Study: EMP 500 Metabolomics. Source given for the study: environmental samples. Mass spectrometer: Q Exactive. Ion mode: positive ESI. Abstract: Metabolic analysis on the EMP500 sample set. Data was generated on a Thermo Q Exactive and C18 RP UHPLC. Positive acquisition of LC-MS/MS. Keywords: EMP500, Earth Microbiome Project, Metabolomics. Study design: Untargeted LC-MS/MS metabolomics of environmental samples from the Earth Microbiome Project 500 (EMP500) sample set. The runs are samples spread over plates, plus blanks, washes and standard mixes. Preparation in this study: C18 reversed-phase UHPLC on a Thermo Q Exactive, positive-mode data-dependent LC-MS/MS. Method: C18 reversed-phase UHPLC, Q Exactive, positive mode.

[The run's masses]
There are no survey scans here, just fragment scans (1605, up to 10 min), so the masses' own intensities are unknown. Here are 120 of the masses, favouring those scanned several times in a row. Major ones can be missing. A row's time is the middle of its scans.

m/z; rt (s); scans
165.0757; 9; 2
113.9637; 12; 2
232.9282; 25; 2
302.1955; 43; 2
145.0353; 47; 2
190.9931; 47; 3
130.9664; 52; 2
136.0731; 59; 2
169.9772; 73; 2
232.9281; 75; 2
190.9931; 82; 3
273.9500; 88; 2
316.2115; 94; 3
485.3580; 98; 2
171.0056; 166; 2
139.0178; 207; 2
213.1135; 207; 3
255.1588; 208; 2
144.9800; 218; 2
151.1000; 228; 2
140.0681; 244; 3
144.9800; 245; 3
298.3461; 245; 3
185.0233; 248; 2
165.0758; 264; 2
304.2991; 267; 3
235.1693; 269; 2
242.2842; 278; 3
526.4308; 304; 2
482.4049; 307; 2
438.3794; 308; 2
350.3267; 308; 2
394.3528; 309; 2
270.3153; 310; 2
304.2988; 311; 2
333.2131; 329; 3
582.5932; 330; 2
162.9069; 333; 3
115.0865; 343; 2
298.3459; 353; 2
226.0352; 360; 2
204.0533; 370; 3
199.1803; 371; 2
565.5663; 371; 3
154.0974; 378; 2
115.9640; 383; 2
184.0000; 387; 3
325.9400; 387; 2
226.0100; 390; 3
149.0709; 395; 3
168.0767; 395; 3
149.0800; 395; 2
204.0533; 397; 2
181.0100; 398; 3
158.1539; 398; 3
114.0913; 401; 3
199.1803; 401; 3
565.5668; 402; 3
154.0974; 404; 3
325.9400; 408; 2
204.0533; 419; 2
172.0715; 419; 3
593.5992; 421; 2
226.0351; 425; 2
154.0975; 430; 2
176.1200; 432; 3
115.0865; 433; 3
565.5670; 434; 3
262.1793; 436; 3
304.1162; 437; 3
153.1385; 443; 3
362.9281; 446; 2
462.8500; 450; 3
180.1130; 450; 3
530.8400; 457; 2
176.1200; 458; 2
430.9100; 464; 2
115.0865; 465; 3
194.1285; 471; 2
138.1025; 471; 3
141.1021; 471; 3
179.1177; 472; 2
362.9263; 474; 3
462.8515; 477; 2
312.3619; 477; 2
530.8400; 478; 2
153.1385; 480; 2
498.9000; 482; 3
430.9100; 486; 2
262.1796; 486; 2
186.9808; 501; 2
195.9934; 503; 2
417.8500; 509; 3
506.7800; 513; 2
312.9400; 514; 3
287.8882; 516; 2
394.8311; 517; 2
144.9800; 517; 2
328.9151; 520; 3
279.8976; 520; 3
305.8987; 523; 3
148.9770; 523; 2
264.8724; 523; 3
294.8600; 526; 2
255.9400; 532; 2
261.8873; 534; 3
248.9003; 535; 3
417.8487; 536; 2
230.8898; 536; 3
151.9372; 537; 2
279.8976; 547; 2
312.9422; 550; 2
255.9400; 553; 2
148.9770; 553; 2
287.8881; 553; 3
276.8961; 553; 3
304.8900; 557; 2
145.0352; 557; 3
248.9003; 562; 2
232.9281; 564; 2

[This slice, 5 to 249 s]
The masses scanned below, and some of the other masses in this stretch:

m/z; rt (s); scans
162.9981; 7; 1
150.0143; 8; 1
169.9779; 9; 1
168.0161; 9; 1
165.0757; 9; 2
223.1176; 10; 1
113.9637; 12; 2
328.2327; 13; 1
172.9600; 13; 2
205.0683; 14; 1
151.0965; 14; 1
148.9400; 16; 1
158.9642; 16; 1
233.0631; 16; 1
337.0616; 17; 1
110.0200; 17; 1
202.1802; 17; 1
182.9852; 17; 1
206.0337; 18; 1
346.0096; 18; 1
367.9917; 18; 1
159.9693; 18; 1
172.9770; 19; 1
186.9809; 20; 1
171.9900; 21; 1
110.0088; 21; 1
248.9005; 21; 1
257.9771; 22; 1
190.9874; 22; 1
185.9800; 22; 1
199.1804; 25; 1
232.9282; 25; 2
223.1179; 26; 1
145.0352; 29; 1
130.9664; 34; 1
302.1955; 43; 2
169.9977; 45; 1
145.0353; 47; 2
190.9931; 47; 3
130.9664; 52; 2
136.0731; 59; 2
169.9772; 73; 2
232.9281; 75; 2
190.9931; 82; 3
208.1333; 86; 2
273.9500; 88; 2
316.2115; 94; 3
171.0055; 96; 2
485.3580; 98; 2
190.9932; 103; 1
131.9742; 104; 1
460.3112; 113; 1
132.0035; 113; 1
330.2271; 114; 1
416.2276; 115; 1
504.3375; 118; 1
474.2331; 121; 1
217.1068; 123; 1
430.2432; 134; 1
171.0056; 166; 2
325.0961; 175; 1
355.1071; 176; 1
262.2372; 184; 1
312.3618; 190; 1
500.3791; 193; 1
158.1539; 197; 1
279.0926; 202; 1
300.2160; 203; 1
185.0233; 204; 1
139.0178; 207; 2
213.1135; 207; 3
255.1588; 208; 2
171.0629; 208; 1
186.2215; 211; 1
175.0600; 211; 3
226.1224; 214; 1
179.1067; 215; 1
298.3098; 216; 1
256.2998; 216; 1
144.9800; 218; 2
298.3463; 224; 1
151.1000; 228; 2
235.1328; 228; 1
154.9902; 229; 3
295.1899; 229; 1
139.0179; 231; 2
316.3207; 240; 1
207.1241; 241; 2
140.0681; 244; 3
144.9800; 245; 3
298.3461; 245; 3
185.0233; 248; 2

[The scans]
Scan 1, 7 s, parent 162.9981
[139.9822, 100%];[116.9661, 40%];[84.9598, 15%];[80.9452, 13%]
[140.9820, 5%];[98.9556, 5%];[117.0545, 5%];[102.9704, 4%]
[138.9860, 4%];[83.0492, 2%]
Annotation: Reads as inorganic or metal-containing ion.

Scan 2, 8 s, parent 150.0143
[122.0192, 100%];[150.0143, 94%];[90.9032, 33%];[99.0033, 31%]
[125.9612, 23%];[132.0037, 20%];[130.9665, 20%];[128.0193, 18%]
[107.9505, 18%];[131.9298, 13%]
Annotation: Reads as inorganic or metal-containing ion. A better scan would help confirm this.

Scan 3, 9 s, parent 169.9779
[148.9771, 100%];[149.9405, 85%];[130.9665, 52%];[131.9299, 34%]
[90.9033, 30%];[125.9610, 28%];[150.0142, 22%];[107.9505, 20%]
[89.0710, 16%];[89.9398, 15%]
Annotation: Reads as inorganic or metal-containing ion.

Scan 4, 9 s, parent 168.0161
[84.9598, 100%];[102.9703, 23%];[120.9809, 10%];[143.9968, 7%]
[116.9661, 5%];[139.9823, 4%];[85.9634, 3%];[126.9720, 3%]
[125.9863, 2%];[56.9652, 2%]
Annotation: Reads as inorganic or metal-containing ion.

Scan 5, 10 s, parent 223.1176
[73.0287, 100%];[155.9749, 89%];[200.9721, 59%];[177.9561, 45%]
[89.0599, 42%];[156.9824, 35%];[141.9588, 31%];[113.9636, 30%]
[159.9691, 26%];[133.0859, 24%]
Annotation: C9H19O6+; most likely C9H18O6 as [M+H]+. No structure assigned. Much of the strong signal is not assigned to this ion.

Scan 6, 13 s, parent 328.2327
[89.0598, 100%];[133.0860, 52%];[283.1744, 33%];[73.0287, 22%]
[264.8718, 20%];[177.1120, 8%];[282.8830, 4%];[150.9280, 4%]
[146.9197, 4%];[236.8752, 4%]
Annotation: Tentatively CCOCCOCCOCCOCCOCCOCCO (C14H30O7, [M+NH4]+).
Assigned peaks: 73.0287 = C3H5O2+; 89.0598 = C4H9O2+; 133.0860 = C6H13O3+; 177.1120 = C8H17O4+; 283.1744 = C12H27O7+ (C2H7N lost)
Candidates for C14H30O7 [M+NH4]+, with the chance of each: CCOCCOCCOCCOCCOCCOCCO 0.60; other 0.40

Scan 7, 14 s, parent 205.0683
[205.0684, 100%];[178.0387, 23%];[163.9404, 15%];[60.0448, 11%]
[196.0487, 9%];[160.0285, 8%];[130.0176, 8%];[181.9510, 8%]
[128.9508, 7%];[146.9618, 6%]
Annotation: The ion is C6H14NaO6+. A better scan would help confirm this.

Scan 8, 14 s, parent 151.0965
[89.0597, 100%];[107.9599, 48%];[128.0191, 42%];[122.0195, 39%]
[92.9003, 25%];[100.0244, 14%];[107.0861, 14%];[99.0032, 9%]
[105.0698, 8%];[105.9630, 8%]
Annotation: C6H15O4+; most likely C6H14O4 as [M+H]+. No structure assigned. Much of the strong signal is not assigned to this ion.

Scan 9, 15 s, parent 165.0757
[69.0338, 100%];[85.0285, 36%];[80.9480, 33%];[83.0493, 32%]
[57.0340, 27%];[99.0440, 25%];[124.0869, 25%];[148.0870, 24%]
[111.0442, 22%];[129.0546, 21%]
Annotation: C6H13O5+; most likely C6H12O5 as [M+H]+. No structure assigned.
Assigned peaks: 57.0340 = C3H5O+ (C3H8O4 lost); 69.0338 = C4H5O+; 83.0493 = C5H7O+; 85.0285 = C4H5O2+; 99.0440 = C5H7O2+; 111.0442 = C6H7O2+ (3 H2O lost); 129.0546 = C6H9O3+ (2 H2O lost)
Candidates, with the chance of each: 1,5-anhydro-glucitol, OCC1OCC(O)C(O)C1O as [M+H]+ 0.06; 2-[(1R)-1,2-dihydroxyethyl]oxolane-3,4-diol, OCC(O)C1OCC(O)C1O as [M+H]+ 0.05; Mannitol, OCC(O)C(O)C(O)C(O)CO as [M+H-H2O]+ 0.04; Arabino-2-deoxyhexose, OCC1OC(O)CC(O)C1O as [M+H]+ 0.04; other 0.81

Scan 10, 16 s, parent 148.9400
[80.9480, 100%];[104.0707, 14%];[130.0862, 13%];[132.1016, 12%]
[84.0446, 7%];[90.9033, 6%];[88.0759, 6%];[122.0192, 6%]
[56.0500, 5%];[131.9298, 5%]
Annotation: Not annotated.

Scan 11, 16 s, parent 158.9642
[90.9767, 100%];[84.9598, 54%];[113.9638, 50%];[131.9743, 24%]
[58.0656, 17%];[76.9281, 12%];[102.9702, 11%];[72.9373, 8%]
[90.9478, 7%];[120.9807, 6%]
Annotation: Reads as salt cluster ion.

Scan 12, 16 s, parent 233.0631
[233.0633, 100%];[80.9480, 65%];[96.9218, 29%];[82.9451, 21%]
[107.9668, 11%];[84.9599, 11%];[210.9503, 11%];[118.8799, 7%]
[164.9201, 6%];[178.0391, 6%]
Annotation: The ion is C7H14NaO7+. This ion alone may not settle the call. Much of the strong signal is not assigned to this ion.

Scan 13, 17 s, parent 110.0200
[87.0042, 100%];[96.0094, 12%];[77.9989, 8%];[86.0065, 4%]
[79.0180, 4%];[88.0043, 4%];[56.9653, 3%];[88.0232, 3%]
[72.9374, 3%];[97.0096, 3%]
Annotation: Reads as inorganic or metal-containing ion.

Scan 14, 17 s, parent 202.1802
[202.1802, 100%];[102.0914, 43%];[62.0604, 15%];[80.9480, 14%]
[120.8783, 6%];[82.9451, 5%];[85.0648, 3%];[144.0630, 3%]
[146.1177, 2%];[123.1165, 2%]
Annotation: [M+H]+ of C11H23NO2, probably 4-Hydroxy-1-(2-hydroxyethyl)-2,2,6,6-tetramethylpiperidine, CC1(C)CC(O)CC(C)(C)N1CCO.
Assigned peaks: 62.0604 = C2H8NO+ (C9H16O lost); 85.0648 = C5H9O+ (C6H15NO lost); 102.0914 = C5H12NO+ (C6H12O lost); 123.1165 = C9H15+; 146.1177 = C7H16NO2+ (C4H8 lost); 202.1802 = precursor
Candidates for C11H23NO2 [M+H]+, with the chance of each: 4-Hydroxy-1-(2-hydroxyethyl)-2,2,6,6-tetramethylpiperidine, CC1(C)CC(O)CC(C)(C)N1CCO 0.75; 1-(2-hydroxyethyl)-2,2,5,6-tetramethylpiperidin-4-ol, CC1C(O)CC(C)(C)N(CCO)C1C 0.04; 1-(2-hydroxyethyl)-2,2,5,5-tetramethylpiperidin-4-ol, CC1(C)CN(CCO)C(C)(C)CC1O 0.04; other 0.17

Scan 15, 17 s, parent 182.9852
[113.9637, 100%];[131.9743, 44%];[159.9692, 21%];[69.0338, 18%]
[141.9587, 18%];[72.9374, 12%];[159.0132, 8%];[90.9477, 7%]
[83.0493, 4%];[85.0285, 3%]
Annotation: Reads as inorganic or metal-containing ion.

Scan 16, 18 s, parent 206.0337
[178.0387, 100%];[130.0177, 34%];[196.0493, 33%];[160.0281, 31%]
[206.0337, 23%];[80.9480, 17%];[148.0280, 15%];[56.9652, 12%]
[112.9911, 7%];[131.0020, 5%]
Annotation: Probably not a sample metabolite as such: calcium adduct ion, CaC5H12NO5+.

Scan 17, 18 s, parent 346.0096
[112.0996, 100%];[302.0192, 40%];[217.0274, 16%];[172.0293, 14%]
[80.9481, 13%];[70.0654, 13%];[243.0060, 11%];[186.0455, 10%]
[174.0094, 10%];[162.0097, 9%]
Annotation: Precursor loses CO2 to 302.0192. Small ions: 70.0654 C4H8N+.

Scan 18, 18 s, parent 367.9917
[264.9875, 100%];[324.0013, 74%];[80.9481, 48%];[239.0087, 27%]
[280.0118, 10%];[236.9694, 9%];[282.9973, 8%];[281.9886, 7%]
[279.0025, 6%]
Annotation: Reads as metal adduct ion. A better scan would help confirm this.

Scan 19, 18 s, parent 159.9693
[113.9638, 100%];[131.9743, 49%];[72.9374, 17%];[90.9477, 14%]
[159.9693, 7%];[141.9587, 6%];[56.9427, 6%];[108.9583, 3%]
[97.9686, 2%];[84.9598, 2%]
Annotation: Reads as inorganic or metal-containing ion.

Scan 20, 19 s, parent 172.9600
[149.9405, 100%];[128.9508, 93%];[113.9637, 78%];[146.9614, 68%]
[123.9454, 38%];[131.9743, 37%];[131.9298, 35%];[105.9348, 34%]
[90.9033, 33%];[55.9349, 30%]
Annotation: Reads as inorganic or metal-containing ion.

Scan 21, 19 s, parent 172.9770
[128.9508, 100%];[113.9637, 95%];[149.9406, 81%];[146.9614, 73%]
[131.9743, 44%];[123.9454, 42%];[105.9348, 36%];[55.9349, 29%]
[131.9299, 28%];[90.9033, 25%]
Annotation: Reads as inorganic or metal-containing ion.

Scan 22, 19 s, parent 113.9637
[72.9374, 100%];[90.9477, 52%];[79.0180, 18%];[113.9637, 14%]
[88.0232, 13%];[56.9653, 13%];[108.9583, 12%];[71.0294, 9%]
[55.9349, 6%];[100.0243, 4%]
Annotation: Probably not a sample metabolite as such: iron adduct ion, FeC2H4NO+.

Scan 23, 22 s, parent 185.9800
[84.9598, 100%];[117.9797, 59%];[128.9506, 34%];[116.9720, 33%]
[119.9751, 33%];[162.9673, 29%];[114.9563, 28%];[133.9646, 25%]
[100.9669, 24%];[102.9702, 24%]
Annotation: Reads as inorganic or metal-containing ion.

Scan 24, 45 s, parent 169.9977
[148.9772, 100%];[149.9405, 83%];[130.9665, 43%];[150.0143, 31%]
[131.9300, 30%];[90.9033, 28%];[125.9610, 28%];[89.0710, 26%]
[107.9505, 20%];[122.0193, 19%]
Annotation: Reads as inorganic or metal-containing ion.

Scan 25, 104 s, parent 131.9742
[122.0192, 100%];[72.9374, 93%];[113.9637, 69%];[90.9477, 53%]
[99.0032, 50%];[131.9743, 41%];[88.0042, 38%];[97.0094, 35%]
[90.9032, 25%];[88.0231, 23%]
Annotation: Reads as inorganic or metal-containing ion.

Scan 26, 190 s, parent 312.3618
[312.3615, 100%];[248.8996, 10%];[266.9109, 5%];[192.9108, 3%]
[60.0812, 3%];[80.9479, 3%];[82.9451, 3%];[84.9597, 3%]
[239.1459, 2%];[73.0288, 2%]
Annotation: Best ion formula, uncertain: C21H46N+. A better scan would help confirm this.

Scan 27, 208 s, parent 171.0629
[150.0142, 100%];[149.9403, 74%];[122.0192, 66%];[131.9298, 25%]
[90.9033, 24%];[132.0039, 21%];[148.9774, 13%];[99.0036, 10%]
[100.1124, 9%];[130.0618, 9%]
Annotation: Unknown.

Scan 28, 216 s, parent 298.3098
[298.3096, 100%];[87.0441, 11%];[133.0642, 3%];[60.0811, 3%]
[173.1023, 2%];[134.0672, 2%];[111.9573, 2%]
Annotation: Best ion formula, uncertain: C19H40NO+.

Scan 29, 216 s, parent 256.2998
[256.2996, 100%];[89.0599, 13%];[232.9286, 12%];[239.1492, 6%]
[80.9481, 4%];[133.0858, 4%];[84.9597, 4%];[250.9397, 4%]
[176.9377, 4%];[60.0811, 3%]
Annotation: Best ion formula, uncertain: C17H38N+.

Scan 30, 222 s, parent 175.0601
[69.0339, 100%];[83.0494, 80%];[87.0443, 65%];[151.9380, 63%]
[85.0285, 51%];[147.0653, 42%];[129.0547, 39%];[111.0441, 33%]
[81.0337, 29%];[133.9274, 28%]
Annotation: C7H11O5+; most likely C7H10O5 as [M+H]+. No structure assigned.
Assigned peaks: 69.0339 = C4H5O+ (C3H6O4 lost); 81.0337 = C5H5O+ (C2H6O4 lost); 83.0494 = C5H7O+ (C2H4O4 lost); 85.0285 = C4H5O2+ (C3H6O3 lost); 87.0443 = C4H7O2+ (C3H4O3 lost); 111.0441 = C6H7O2+ (CH2O2 + H2O lost); 129.0547 = C6H9O3+ (CH2O2 lost); 147.0653 = C6H11O4+ (CO lost)
Candidates, with the chance of each: O=COC1COC2C(O)COC12 as [M+H]+ 0.41; [2-(3,4-dihydroxyoxolan-2-yl)-2-hydroxyethyl] formate, O=COCC(O)C1OCC(O)C1O as [M+H-H2O]+ 0.06; 3,5,10,11-tetraoxatricyclo[6.2.1.02,6]undecan-7-ol, OC1C2COC(O2)C2OCOC12 as [M+H]+ 0.06; other 0.47

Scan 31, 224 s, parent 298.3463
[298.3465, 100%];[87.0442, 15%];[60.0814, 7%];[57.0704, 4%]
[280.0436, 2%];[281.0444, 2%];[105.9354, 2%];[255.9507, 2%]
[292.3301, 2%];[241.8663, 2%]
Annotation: Best ion formula, uncertain: C20H44N+.

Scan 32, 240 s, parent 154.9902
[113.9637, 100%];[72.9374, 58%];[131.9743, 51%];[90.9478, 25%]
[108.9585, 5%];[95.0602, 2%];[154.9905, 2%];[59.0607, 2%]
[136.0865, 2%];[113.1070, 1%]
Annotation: Reads as inorganic or metal-containing ion.

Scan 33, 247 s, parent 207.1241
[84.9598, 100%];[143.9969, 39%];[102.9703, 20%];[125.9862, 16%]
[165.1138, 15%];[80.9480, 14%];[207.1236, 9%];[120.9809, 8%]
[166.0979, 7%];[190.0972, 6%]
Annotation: Best ion formula, uncertain: C10H15N4O+. This ion alone may not settle the call. Much of the strong signal is not assigned to this ion.

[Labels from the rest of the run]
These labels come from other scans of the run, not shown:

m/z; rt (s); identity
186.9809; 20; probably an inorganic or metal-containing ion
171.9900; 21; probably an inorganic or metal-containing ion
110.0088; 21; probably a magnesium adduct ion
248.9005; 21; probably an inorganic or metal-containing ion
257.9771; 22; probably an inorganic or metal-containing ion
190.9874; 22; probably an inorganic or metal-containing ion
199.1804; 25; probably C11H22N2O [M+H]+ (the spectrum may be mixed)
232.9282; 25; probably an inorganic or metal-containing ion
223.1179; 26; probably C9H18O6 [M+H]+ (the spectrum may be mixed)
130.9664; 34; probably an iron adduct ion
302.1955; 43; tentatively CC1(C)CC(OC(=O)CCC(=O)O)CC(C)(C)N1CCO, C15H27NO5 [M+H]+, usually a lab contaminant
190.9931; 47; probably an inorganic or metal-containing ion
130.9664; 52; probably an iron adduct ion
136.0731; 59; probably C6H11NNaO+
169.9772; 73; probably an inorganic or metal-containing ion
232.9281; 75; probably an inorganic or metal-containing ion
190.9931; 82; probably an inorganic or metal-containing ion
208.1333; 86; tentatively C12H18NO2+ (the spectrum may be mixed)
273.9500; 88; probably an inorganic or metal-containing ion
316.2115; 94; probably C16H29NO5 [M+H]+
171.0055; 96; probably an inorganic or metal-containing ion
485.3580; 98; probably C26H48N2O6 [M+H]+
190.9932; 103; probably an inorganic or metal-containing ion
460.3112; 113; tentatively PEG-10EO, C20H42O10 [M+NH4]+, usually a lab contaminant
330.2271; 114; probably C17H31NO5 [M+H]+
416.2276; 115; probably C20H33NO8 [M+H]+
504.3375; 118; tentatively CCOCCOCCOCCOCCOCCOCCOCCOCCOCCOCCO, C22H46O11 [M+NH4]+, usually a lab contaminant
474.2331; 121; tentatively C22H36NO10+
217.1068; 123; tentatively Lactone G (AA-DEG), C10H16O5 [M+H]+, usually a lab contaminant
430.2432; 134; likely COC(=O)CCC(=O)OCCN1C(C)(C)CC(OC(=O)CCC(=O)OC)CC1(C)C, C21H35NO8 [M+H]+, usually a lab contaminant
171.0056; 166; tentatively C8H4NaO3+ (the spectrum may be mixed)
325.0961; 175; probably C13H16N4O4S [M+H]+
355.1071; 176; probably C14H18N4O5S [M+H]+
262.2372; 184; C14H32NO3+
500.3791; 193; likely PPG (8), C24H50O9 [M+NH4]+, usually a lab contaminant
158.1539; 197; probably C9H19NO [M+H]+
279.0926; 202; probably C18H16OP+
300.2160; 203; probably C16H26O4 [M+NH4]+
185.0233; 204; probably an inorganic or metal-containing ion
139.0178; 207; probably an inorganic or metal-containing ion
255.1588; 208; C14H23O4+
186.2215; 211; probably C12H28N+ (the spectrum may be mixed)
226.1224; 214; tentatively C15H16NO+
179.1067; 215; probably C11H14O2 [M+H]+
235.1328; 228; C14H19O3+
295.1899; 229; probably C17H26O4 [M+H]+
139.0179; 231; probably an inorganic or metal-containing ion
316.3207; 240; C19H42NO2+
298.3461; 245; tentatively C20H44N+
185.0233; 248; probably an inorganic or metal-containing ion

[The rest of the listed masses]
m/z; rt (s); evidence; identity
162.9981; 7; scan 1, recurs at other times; probably an inorganic or metal-containing ion (perhaps background, or a peak's tail)
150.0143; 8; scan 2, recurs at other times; probably an inorganic or metal-containing ion (perhaps background, or a peak's tail)
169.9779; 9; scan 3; probably an inorganic or metal-containing ion
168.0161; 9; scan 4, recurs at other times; probably an inorganic or metal-containing ion (perhaps background, or a peak's tail)
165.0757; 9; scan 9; probably C6H12O5 [M+H]+
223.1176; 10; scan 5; probably C9H18O6 [M+H]+ (the spectrum may be mixed)
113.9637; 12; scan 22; probably an iron adduct ion
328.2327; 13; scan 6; tentatively CCOCCOCCOCCOCCOCCOCCO, C14H30O7 [M+NH4]+, usually a lab contaminant
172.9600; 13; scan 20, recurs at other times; probably an inorganic or metal-containing ion (perhaps background, or a peak's tail)
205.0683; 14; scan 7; probably C6H14NaO6+
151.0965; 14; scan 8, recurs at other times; probably C6H14O4 [M+H]+ (the spectrum may be mixed) (perhaps background, or a peak's tail)
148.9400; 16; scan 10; unassigned
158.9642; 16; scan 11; probably a salt cluster ion
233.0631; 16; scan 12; probably C7H14NaO7+ (the spectrum may be mixed)
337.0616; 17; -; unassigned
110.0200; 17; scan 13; probably an inorganic or metal-containing ion
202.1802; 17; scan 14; likely 4-Hydroxy-1-(2-hydroxyethyl)-2,2,6,6-tetramethylpiperidine, C11H23NO2 [M+H]+, usually a lab contaminant
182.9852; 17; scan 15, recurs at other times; probably an inorganic or metal-containing ion (perhaps background, or a peak's tail)
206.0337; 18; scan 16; probably a calcium adduct ion
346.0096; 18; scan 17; unassigned
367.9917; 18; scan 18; probably a metal adduct ion
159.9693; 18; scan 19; probably an inorganic or metal-containing ion
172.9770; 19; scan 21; probably an inorganic or metal-containing ion
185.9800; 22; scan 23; probably an inorganic or metal-containing ion
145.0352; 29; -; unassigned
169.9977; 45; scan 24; probably an inorganic or metal-containing ion
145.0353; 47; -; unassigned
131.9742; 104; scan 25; probably an inorganic or metal-containing ion
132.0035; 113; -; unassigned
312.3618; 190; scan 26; tentatively C21H46N+
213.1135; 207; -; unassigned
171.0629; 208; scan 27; unassigned
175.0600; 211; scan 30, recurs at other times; probably C7H10O5 [M+H]+ (perhaps background, or a peak's tail)
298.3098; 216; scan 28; tentatively C19H40NO+
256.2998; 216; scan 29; tentatively C17H38N+
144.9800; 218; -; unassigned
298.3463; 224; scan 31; tentatively C20H44N+
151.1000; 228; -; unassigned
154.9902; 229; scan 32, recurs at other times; probably an inorganic or metal-containing ion (perhaps background, or a peak's tail)
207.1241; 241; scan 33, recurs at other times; tentatively C10H15N4O+ (the spectrum may be mixed) (perhaps background, or a peak's tail)
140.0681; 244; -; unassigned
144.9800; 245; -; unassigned